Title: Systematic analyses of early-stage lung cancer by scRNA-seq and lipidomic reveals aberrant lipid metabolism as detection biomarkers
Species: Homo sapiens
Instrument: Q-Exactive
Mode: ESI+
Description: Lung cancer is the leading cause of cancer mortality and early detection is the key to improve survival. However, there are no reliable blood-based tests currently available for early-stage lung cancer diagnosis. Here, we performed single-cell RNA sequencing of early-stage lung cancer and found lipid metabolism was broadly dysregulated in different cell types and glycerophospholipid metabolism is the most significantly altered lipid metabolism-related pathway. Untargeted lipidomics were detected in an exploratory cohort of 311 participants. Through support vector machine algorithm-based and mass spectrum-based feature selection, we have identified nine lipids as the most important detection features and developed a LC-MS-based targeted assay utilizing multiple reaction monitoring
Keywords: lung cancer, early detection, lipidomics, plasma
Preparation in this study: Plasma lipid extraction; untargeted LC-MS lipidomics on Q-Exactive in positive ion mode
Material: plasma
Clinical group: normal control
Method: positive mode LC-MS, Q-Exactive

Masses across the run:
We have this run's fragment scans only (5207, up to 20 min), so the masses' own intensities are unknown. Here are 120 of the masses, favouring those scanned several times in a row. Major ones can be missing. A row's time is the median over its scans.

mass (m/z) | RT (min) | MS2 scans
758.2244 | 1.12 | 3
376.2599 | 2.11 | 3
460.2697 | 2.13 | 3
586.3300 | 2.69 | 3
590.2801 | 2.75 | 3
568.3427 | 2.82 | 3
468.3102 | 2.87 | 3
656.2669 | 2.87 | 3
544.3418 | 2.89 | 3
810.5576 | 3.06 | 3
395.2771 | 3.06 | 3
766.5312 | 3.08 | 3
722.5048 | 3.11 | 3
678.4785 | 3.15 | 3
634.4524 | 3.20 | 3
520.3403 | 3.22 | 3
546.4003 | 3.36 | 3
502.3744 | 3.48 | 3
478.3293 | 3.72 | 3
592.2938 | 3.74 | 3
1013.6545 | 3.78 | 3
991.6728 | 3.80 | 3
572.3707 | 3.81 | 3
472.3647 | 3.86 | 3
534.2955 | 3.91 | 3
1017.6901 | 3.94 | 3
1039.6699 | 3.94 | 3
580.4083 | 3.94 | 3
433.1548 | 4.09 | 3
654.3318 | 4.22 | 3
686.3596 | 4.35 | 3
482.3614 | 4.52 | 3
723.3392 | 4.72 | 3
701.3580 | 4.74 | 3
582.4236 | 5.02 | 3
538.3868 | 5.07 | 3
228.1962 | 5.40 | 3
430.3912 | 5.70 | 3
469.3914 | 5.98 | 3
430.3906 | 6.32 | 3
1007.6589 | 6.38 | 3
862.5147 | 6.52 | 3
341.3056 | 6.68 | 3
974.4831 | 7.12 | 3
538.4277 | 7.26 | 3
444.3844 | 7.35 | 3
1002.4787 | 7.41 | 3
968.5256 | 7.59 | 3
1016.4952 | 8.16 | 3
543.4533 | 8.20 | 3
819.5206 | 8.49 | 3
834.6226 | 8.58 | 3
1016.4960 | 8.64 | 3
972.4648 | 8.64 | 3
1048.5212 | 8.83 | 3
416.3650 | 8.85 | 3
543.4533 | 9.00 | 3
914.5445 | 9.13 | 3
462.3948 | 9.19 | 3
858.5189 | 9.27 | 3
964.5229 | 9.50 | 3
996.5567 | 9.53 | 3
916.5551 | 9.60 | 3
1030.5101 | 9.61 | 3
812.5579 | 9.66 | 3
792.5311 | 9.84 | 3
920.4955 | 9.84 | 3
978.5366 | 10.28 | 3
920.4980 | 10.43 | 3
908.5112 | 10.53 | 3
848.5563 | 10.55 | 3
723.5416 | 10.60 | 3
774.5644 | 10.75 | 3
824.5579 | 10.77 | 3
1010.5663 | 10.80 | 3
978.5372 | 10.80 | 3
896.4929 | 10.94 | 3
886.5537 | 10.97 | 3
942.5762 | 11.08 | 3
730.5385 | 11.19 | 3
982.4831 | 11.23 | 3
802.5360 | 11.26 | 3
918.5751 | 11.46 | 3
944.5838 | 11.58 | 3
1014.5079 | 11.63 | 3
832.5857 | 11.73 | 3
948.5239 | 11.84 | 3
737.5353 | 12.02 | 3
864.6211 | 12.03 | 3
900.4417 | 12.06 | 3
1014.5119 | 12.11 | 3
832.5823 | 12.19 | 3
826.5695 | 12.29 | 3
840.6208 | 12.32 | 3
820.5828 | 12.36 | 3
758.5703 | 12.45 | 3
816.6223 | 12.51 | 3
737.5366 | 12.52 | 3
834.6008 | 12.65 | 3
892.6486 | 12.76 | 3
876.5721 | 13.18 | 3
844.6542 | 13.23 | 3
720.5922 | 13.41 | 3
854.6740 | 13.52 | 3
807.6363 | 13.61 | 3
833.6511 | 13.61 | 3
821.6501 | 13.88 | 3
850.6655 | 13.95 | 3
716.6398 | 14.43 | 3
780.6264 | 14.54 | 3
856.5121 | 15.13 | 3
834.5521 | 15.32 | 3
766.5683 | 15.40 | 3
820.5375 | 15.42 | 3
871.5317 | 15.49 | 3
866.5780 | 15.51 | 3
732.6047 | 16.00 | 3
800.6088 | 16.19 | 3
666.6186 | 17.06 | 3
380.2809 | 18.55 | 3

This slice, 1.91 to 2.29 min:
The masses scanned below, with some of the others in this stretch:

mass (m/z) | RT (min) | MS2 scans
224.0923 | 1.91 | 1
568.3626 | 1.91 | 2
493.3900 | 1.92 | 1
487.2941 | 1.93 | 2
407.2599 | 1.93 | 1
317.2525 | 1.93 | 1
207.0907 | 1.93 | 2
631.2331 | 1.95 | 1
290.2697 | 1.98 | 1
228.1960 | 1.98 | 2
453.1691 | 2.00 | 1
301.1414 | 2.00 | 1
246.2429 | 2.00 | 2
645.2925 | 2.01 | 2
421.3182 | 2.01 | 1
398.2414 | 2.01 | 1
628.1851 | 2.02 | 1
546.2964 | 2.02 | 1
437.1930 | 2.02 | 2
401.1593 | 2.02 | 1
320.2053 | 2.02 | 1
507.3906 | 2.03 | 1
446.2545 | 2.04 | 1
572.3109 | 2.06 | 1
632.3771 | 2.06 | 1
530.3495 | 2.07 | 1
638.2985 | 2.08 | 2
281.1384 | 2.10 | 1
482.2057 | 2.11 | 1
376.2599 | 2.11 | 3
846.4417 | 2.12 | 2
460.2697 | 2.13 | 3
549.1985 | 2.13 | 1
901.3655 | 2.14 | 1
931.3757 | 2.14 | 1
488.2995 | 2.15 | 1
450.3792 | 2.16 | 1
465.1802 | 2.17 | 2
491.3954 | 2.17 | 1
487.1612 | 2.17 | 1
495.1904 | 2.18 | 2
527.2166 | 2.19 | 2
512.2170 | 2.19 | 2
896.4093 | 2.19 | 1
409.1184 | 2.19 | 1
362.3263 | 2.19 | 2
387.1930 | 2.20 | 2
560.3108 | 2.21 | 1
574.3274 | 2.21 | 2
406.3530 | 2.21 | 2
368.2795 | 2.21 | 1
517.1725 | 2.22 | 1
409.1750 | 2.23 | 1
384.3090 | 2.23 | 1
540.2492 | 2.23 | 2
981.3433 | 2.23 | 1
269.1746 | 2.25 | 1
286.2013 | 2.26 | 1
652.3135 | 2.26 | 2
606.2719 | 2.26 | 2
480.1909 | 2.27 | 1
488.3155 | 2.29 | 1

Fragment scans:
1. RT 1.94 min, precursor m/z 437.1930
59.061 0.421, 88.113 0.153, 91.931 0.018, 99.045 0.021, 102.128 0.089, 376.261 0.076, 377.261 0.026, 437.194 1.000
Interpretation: Low-mass fragments fit 102.128 C6H16N+, 88.113 C5H14N+, 59.061 C2H7N2+.

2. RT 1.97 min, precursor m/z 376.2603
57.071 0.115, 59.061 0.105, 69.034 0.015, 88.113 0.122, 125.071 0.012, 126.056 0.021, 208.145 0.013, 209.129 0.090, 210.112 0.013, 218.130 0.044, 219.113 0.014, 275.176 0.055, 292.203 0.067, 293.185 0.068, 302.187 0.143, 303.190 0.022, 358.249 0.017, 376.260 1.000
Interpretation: [M+H]+ of C21H33N3O3; best candidate, uncertain: CC(C)(C)C(=O)Nc1cc(NC(=O)C(C)(C)C)cc(NC(=O)C(C)(C)C)c1. Estimated probability 0.66. Class: Benzene and substituted derivatives.
Chance of each structure for C21H33N3O3 [M+H]+: CC(C)(C)C(=O)Nc1cc(NC(=O)C(C)(C)C)cc(NC(=O)C(C)(C)C)c1, p=0.66; CC(C)(C)C(=O)Nc1cccc(NC(=O)C(C)(C)C)c1NC(=O)C(C)(C)C, p=0.04; N-[3,5-bis(2-methylbutanoylamino)phenyl]-2-methylbutanamide, CCC(C)C(=O)Nc1cc(NC(=O)C(C)CC)cc(NC(=O)C(C)CC)c1, p=0.04; CC(C)CC(=O)Nc1cc(NC(=O)C(C)(C)C)cc(NC(=O)C(C)(C)C)c1, p=0.03; none of these, p=0.23
Peak formulas, by exact mass: 376.260: C21H34N3O3+ precursor; 358.249: C21H32N3O2+ (loss of H2O); 302.187: C17H24N3O2+ (loss of C4H10O); 293.185: C16H25N2O3+ (loss of C5H9N); 292.203: C16H26N3O2+ (loss of C5H8O); 275.176: C16H23N2O2+ (loss of C5H11NO); 219.113: C12H15N2O2+ (loss of C9H19NO); 218.130: C12H16N3O+ (loss of C9H18O2); 210.112: C11H16NO3+ (loss of C10H18N2); 209.129: C11H17N2O2+ (loss of C10H17NO); 208.145: C11H18N3O+ (loss of C10H16O2); 126.056: C6H8NO2+; 125.071: C6H9N2O+; 88.113: C5H14N+; 69.034: C4H5O+; 59.061: C2H7N2+; 57.071: C4H9+

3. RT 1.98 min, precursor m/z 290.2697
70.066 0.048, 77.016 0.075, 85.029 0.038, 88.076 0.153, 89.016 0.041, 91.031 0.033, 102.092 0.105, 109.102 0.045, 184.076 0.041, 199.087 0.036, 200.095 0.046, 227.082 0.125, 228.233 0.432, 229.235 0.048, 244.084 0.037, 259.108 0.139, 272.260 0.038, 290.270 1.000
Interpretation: [M+H]+ of C16H35NO3; probably 2-[decyl-[2-(2-hydroxyethoxy)ethyl]amino]ethanol, CCCCCCCCCCN(CCO)CCOCCO or a near isomer. Estimated probability 0.72.
Peak formulas, by exact mass: 290.270: C16H36NO3+ precursor; 272.260: C16H34NO2+ (loss of H2O); 228.233: C14H30NO+ (loss of C2H6O2); 109.102: C8H13+; 102.092: C5H12NO+ (loss of C11H24O2); 88.076: C4H10NO+; 85.029: C4H5O2+; 70.066: C4H8N+

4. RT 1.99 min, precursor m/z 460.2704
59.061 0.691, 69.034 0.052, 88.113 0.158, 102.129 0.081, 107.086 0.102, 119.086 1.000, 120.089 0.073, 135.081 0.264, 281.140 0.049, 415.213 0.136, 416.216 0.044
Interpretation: Losses from the precursor: C2H7N to 415.213. Low-mass fragments fit 119.086 C9H11+, 107.086 C8H11+, 102.129 C6H16N+, 88.113 C5H14N+, 59.061 C2H7N2+. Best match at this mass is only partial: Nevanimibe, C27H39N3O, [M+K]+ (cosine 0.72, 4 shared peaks).

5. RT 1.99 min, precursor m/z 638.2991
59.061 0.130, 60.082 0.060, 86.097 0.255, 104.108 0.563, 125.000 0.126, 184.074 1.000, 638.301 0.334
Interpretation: Low-mass fragments fit 104.108 C5H14NO+, 86.097 C5H12N+, 60.082 C3H10N+, 59.061 C2H7N2+. Often a marker: 104.108 (choline); isomers are possible.

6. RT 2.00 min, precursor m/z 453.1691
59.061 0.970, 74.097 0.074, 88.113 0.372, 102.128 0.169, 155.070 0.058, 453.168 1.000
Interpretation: Low-mass fragments fit 102.128 C6H16N+, 88.113 C5H14N+, 74.097 C4H12N+, 59.061 C2H7N2+. Formula candidates: C17H29N2O12+, score 0.12.

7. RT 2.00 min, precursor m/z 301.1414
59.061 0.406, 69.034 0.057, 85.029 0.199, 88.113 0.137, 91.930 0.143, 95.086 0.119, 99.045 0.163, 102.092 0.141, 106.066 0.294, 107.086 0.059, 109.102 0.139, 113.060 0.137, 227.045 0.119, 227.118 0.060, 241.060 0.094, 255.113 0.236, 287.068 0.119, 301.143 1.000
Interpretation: Low-mass fragments fit 109.102 C8H13+, 107.086 C8H11+, 106.066 C7H8N+, 95.086 C7H11+, 88.113 C5H14N+, 85.029 C4H5O2+, 59.061 C2H7N2+.

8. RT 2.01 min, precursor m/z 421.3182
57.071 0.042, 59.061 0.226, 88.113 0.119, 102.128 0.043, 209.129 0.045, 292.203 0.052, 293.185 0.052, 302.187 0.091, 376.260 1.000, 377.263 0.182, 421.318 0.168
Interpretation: Losses from the precursor: C2H7N to 376.260. Low-mass fragments fit 88.113 C5H14N+, 59.061 C2H7N2+. Formula candidates: C23H41N4O3+, score 0.24.

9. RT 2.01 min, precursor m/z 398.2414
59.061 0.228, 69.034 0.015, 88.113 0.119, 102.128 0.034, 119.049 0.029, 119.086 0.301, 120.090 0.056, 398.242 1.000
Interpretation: Ion formula probably C21H33N3NaO3+. This ion alone may not settle the call. Estimated probability 0.73.
Peak formulas, by exact mass: 398.242: C21H33N3NaO3+ precursor; 119.086: C9H11+; 119.049: C8H7O+; 102.128: C6H16N+; 88.113: C5H14N+; 69.034: C4H5O+; 59.061: C2H7N2+

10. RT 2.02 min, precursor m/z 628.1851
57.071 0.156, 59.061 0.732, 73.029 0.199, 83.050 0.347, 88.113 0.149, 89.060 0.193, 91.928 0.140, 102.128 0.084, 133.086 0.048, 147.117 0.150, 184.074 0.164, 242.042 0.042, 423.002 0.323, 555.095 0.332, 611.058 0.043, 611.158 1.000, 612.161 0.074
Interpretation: Losses from the precursor: NH3 to 611.158. Low-mass fragments fit 102.128 C6H16N+, 89.060 C4H9O2+, 88.113 C5H14N+, 73.029 C3H5O2+, 59.061 C2H7N2+, 57.071 C4H9+. Often a marker: 89.060 (polyethylene glycol unit); isomers are possible. Formula candidates: C23H38N3O13S2+, score 0.15.

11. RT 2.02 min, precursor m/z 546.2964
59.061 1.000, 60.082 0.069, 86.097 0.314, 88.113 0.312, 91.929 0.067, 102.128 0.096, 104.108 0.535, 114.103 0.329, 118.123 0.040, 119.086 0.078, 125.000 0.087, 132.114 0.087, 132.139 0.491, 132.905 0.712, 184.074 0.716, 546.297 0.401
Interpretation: Low-mass fragments fit 132.139 C7H18NO+, 132.114 C5H14N3O+, 104.108 C5H14NO+, 102.128 C6H16N+, 88.113 C5H14N+, 86.097 C5H12N+, 60.082 C3H10N+, 59.061 C2H7N2+. Often a marker: 104.108 (choline); isomers are possible.

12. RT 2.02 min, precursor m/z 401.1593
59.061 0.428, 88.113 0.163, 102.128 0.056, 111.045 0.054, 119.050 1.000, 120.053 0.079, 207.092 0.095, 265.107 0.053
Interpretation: Likely formula C22H24O7 ([M+H]+, ion C22H25O7+). Estimated probability 0.93.
Chance of each structure for C22H24O7 [M+H]+: Cc1ccc(C(=O)OCC2OC(O)C(C)(O)C2OC(=O)c2ccc(C)cc2)cc1, p=0.28; none of these, p=0.72
Peak formulas, by exact mass: 265.107: C14H17O5+ (loss of C8H8O2); 119.050: C8H7O+; 111.045: C6H7O2+

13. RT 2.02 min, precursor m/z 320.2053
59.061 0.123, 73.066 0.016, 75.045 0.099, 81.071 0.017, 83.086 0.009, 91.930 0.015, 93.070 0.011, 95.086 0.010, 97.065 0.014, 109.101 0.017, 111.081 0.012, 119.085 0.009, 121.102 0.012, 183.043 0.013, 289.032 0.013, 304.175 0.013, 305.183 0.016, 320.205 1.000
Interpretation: Low-mass fragments fit 121.102 C9H13+, 95.086 C7H11+, 93.070 C7H9+, 83.086 C6H11+, 81.071 C6H9+, 75.045 C3H7O2+, 59.061 C2H7N2+.

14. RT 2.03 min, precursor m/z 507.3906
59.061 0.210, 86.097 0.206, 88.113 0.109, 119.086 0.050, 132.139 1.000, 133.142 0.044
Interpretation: Low-mass fragments fit 132.139 C7H18NO+, 88.113 C5H14N+, 86.097 C5H12N+, 59.061 C2H7N2+. Often a marker: 86.097 (leucine or isoleucine immonium); isomers are possible. Formula candidates: C28H51N4O4+, score 0.10.

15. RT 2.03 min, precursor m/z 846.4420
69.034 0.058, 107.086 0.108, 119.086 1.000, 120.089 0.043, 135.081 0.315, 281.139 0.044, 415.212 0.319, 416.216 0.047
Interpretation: Low-mass fragments fit 119.086 C9H11+, 107.086 C8H11+.

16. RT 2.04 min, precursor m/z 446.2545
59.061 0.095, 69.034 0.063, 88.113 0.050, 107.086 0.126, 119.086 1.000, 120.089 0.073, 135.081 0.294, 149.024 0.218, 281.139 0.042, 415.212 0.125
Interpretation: Likely formula C25H32O6 ([M+NH4]+, ion C25H36NO6+). Estimated probability 0.87.
Chance of each structure for C25H32O6 [M+NH4]+: Cc1ccc(C2OC(C(O)CO)C3OC(c4ccc(C)c(C)c4)OC(C)C3O2)cc1C, p=0.13; Cc1ccc(C2OC3COC(c4ccc(C(C)C)cc4)OC3C(C(O)CO)O2)cc1C, p=0.09; Cc1ccc(C2OCC3OC(c4ccc(C(C)C)cc4)OC(C(O)CO)C3O2)cc1C, p=0.05; none of these, p=0.73
Peak formulas, by exact mass: 415.212: C24H31O6+ (loss of CH5N); 281.139: C15H21O5+ (loss of C10H15NO); 149.024: C8H5O3+; 135.081: C9H11O+; 119.086: C9H11+; 107.086: C8H11+; 69.034: C4H5O+

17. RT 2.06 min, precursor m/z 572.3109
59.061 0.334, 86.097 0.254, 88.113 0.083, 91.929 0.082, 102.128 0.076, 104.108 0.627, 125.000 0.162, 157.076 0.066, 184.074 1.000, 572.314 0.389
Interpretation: Low-mass fragments fit 104.108 C5H14NO+, 102.128 C6H16N+, 88.113 C5H14N+, 86.097 C5H12N+, 59.061 C2H7N2+. Often a marker: 104.108 (choline); isomers are possible.

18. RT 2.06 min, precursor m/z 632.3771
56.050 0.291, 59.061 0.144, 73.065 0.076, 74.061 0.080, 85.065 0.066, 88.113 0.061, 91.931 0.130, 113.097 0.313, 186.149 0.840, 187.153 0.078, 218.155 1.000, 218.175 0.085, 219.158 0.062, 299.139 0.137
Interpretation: Low-mass fragments fit 88.113 C5H14N+, 74.061 C3H8NO+, 59.061 C2H7N2+, 56.050 C3H6N+.

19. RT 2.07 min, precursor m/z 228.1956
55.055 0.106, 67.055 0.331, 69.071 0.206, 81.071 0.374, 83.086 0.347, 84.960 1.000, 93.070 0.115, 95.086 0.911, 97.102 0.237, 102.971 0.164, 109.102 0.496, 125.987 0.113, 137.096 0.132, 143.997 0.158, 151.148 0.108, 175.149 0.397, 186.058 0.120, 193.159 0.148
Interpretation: Composition C13H26NO2+; not identified further. Estimated probability 0.98.
Peak formulas, by exact mass: 193.159: C13H21O+ (loss of H2O + NH3); 175.149: C13H19+ (loss of 2 H2O + NH3); 151.148: C11H19+ (loss of C2H7NO2); 109.102: C8H13+ (loss of C5H13NO2); 97.102: C7H13+ (loss of C6H13NO2); 95.086: C7H11+ (loss of C6H15NO2); 93.070: C7H9+; 83.086: C6H11+ (loss of C7H15NO2); 81.071: C6H9+ (loss of C7H17NO2); 69.071: C5H9+ (loss of C8H17NO2); 67.055: C5H7+ (loss of C8H19NO2); 55.055: C4H7+ (loss of C9H19NO2)

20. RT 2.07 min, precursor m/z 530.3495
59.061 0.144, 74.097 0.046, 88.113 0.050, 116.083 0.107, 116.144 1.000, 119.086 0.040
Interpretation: Low-mass fragments fit 116.144 C7H18N+, 59.061 C2H7N2+.

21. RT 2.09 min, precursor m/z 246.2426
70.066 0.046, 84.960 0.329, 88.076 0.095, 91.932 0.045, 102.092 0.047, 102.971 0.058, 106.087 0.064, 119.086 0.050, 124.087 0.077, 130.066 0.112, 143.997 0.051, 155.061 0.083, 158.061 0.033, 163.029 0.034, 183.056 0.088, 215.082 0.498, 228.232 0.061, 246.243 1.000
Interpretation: Composition C14H32NO2+; not identified further.

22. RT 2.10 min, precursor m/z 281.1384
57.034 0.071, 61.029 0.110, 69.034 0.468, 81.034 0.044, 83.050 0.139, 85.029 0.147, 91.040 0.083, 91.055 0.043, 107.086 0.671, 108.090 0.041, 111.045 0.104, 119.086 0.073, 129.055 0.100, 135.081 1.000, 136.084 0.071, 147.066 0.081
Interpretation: Composition C15H21O5+; not identified further. Estimated probability 1.00.
Chance of each structure for C15H22O6 [M+H-H2O]+: Cc1ccc(C2OC(CO)C(O)C(C(O)CO)O2)cc1C, p=0.27; Cc1ccc(C2OCC(O)C(C(O)C(O)CO)O2)cc1C, p=0.09; Cc1ccc(C2OCC(O)C(C(O)C(O)CO)O2)c(C)c1, p=0.07; none of these, p=0.57
Peak formulas, by exact mass: 147.066: C6H11O4+ (loss of C9H10O); 135.081: C9H11O+ (loss of C6H10O4); 129.055: C6H9O3+ (loss of C9H12O2); 119.086: C9H11+ (loss of C6H10O5); 111.045: C6H7O2+ (loss of C9H14O3); 107.086: C8H11+ (loss of C7H10O5); 91.055: C7H7+ (loss of C8H14O5); 91.040: C3H7O3+ (loss of C12H14O2); 85.029: C4H5O2+ (loss of C11H16O3); 83.050: C5H7O+ (loss of C10H14O4); 81.034: C5H5O+; 69.034: C4H5O+; 61.029: C2H5O2+; 57.034: C3H5O+

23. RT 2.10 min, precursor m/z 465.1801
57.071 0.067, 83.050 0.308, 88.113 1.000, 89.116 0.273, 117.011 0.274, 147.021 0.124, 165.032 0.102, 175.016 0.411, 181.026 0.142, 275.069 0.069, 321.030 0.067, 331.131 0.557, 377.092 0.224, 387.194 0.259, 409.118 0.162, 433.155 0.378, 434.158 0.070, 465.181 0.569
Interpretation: Ion formula probably C20H35O8P2+. This ion alone may not settle the call. Estimated probability 0.70.
Peak formulas, by exact mass: 465.181: C20H35O8P2+ precursor; 433.155: C19H31O7P2+ (loss of CH4O); 409.118: C16H27O8P2+ (loss of C4H8); 377.092: C15H23O7P2+ (loss of C5H12O); 321.030: C11H15O7P2+ (loss of C9H20O); 181.026: C5H10O5P+; 175.016: C6H8O4P+; 165.032: C5H10O4P+; 147.021: C5H8O3P+; 83.050: C5H7O+; 57.071: C4H9+

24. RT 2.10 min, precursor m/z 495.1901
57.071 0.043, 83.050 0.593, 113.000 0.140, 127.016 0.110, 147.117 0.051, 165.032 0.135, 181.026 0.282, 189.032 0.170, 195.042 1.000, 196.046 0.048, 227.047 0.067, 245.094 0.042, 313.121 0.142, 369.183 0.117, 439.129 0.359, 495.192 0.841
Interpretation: Losses from the precursor: C4H8 to 439.129. Formula candidates: C21H37O9P2+, score 0.19.

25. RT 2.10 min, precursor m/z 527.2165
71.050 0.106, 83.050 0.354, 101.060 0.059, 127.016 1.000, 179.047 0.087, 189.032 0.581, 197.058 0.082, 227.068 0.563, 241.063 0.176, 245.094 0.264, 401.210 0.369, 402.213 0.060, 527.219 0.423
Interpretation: Likely formula C22H40O10P2 ([M+H]+, ion C22H41O10P2+). Estimated probability 0.91.
Chance of each structure for C22H40O10P2 [M+H]+: COP(=O)(OC)OCC(CO)(CO)COP(=O)(OC)Oc1ccc(C(C)(C)C)cc1C(C)(C)C (in silico), p=0.13; COP(=O)(OC)OCC(CO)(CO)COP(=O)(OC)Oc1c(C(C)(C)C)cccc1C(C)(C)C (in silico), p=0.04; none of these, p=0.83
Peak formulas, by exact mass: 527.219: C22H41O10P2+ precursor; 401.210: C20H34O6P+ (loss of C2H7O4P); 245.094: C11H18O4P+; 241.063: C11H14O4P+; 227.068: C7H16O6P+; 197.058: C6H14O5P+; 189.032: C7H10O4P+; 179.047: C6H12O4P+; 127.016: C2H8O4P+; 101.060: C5H9O2+; 83.050: C5H7O+; 71.050: C4H7O+

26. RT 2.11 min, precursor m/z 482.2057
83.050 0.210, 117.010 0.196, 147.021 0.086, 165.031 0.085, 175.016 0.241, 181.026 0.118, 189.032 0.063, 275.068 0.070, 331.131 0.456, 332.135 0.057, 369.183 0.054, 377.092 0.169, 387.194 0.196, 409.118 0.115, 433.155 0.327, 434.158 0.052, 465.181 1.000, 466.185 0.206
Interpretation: Ion formula probably C20H38NO8P2+. Estimated probability 0.72.
Peak formulas, by exact mass: 465.181: C20H35O8P2+ (loss of NH3); 433.155: C19H31O7P2+; 409.118: C16H27O8P2+ (loss of C4H11N); 369.183: C19H30O5P+; 189.032: C7H10O4P+; 181.026: C5H10O5P+; 175.016: C6H8O4P+; 165.031: C5H10O4P+; 147.021: C5H8O3P+; 83.050: C5H7O+

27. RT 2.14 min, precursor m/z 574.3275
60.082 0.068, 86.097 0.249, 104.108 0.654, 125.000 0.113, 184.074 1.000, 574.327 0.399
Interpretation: Composition C26H54ClNO8P+; not identified further. Estimated probability 0.90.
Chance of each structure for C26H54ClNO8P [M]+: CCCCCCCCC(O)C(Cl)CCCCCCCC(=O)OC(CO)CO[P+]([O-])(O)OCC[N+](C)(C)C, p=0.14; none of these, p=0.86
Peak formulas, by exact mass: 574.327: C26H54ClNO8P+ precursor; 104.108: C5H14NO+; 86.097: C5H12N+; 60.082: C3H10N+

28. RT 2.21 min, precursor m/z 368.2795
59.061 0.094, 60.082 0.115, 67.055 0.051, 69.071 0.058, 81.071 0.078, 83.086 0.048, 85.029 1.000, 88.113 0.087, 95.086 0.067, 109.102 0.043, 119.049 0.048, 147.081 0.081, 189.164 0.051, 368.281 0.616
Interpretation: Composition C21H38NO4+; not identified further. Estimated probability 1.00. Class: Fatty Acyls.
Peak formulas, by exact mass: 368.281: C21H38NO4+ precursor; 189.164: C14H21+ (loss of C7H17NO4); 147.081: C10H11O+; 119.049: C8H7O+; 109.102: C8H13+; 95.086: C7H11+; 88.113: C5H14N+; 85.029: C4H5O2+; 83.086: C6H11+; 81.071: C6H9+; 69.071: C5H9+; 67.055: C5H7+; 60.082: C3H10N+

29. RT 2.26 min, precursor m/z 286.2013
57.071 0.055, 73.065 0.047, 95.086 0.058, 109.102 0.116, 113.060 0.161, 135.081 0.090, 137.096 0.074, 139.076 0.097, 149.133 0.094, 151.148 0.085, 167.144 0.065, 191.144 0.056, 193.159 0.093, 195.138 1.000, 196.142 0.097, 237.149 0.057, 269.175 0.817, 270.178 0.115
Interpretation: Composition C15H28NO4+; not identified further. Estimated probability 1.00.
Peak formulas, by exact mass: 269.175: C15H25O4+ (loss of NH3); 237.149: C14H21O3+; 195.138: C12H19O2+ (loss of C3H9NO2); 193.159: C13H21O+ (loss of C2H7NO3); 191.144: C13H19O+; 167.144: C11H19O+ (loss of C4H9NO3); 151.148: C11H19+ (loss of C4H9NO4); 149.133: C11H17+ (loss of C4H11NO4); 139.076: C8H11O2+ (loss of C7H17NO2); 137.096: C9H13O+ (loss of C6H15NO3); 135.081: C9H11O+; 113.060: C6H9O2+ (loss of C9H19NO2); 109.102: C8H13+ (loss of C7H15NO4); 95.086: C7H11+ (loss of C8H17NO4); 73.065: C4H9O+; 57.071: C4H9+

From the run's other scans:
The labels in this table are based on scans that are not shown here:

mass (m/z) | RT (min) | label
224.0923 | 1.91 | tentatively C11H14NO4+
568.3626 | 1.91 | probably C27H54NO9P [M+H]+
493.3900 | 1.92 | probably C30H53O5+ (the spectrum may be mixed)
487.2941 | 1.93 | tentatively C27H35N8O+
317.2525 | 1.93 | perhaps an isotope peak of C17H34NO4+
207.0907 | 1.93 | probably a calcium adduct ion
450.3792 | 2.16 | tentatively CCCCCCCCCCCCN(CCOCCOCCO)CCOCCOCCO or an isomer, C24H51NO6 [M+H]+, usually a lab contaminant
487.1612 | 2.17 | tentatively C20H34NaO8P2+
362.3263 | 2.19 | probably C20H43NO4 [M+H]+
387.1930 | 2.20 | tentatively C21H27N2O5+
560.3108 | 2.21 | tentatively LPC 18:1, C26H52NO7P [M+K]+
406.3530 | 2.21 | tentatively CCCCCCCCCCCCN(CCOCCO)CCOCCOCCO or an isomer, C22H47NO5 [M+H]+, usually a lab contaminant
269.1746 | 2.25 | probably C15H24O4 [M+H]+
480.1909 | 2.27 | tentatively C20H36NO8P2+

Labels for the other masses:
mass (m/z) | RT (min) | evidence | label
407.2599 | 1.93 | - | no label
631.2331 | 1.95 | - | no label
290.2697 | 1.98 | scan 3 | likely 2-[decyl-[2-(2-hydroxyethoxy)ethyl]amino]ethanol or an isomer, C16H35NO3 [M+H]+, usually a lab contaminant
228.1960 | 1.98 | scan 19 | C13H26NO2+
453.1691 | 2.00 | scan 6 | no label
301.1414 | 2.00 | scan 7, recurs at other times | no label (perhaps background, or a peak's tail)
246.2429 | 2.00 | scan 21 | probably C14H32NO2+
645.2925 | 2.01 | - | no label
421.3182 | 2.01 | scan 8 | no label
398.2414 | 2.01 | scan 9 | tentatively C21H33N3NaO3+
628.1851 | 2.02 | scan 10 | no label
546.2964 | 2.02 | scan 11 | no label
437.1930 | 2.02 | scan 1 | no label
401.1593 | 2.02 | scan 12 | probably C22H24O7 [M+H]+
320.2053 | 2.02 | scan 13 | no label
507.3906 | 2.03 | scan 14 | no label
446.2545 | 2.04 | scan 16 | probably C25H32O6 [M+NH4]+
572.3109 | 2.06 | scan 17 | no label
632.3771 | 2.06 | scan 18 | no label
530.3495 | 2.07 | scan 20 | no label
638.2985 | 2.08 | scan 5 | no label
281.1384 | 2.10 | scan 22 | C15H21O5+
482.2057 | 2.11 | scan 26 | tentatively C20H38NO8P2+
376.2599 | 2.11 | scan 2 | tentatively CC(C)(C)C(=O)Nc1cc(NC(=O)C(C)(C)C)cc(NC(=O)C(C)(C)C)c1, C21H33N3O3 [M+H]+, usually a lab contaminant
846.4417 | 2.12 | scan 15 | no label
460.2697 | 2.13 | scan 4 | no label
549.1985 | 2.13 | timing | probably [M+Na]+ of the molecule that gives 527.2166 (C22H40O10P2)
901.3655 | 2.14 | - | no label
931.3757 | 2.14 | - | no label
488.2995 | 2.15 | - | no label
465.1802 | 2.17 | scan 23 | tentatively C20H35O8P2+
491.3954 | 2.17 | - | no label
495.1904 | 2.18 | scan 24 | no label
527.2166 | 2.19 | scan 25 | probably C22H40O10P2 [M+H]+
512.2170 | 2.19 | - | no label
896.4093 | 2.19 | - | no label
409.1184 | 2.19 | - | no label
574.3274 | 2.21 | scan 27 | C26H54ClNO8P+
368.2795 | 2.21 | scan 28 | C21H38NO4+
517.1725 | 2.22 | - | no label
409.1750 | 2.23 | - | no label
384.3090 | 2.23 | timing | probably [M+Na]+ of the molecule that gives 362.3263 (C20H43NO4)
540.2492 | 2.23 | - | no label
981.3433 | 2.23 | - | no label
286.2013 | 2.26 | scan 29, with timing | probably [M+NH4]+ of the molecule that gives 269.1746 (C15H24O4)
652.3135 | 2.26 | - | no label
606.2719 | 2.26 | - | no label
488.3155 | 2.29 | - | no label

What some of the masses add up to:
- At 2.19 min, 2 masses probably come from one molecule, C22H40O10P2: 527.2166 [M+H]+ and 549.1985 [M+Na]+.
- At 2.19 min, 2 masses probably come from one molecule, C20H43NO4: 362.3263 [M+H]+ and 384.3090 [M+Na]+.
- At 2.25 min, 2 masses probably come from one molecule, C15H24O4: 269.1746 [M+H]+ and 286.2013 [M+NH4]+.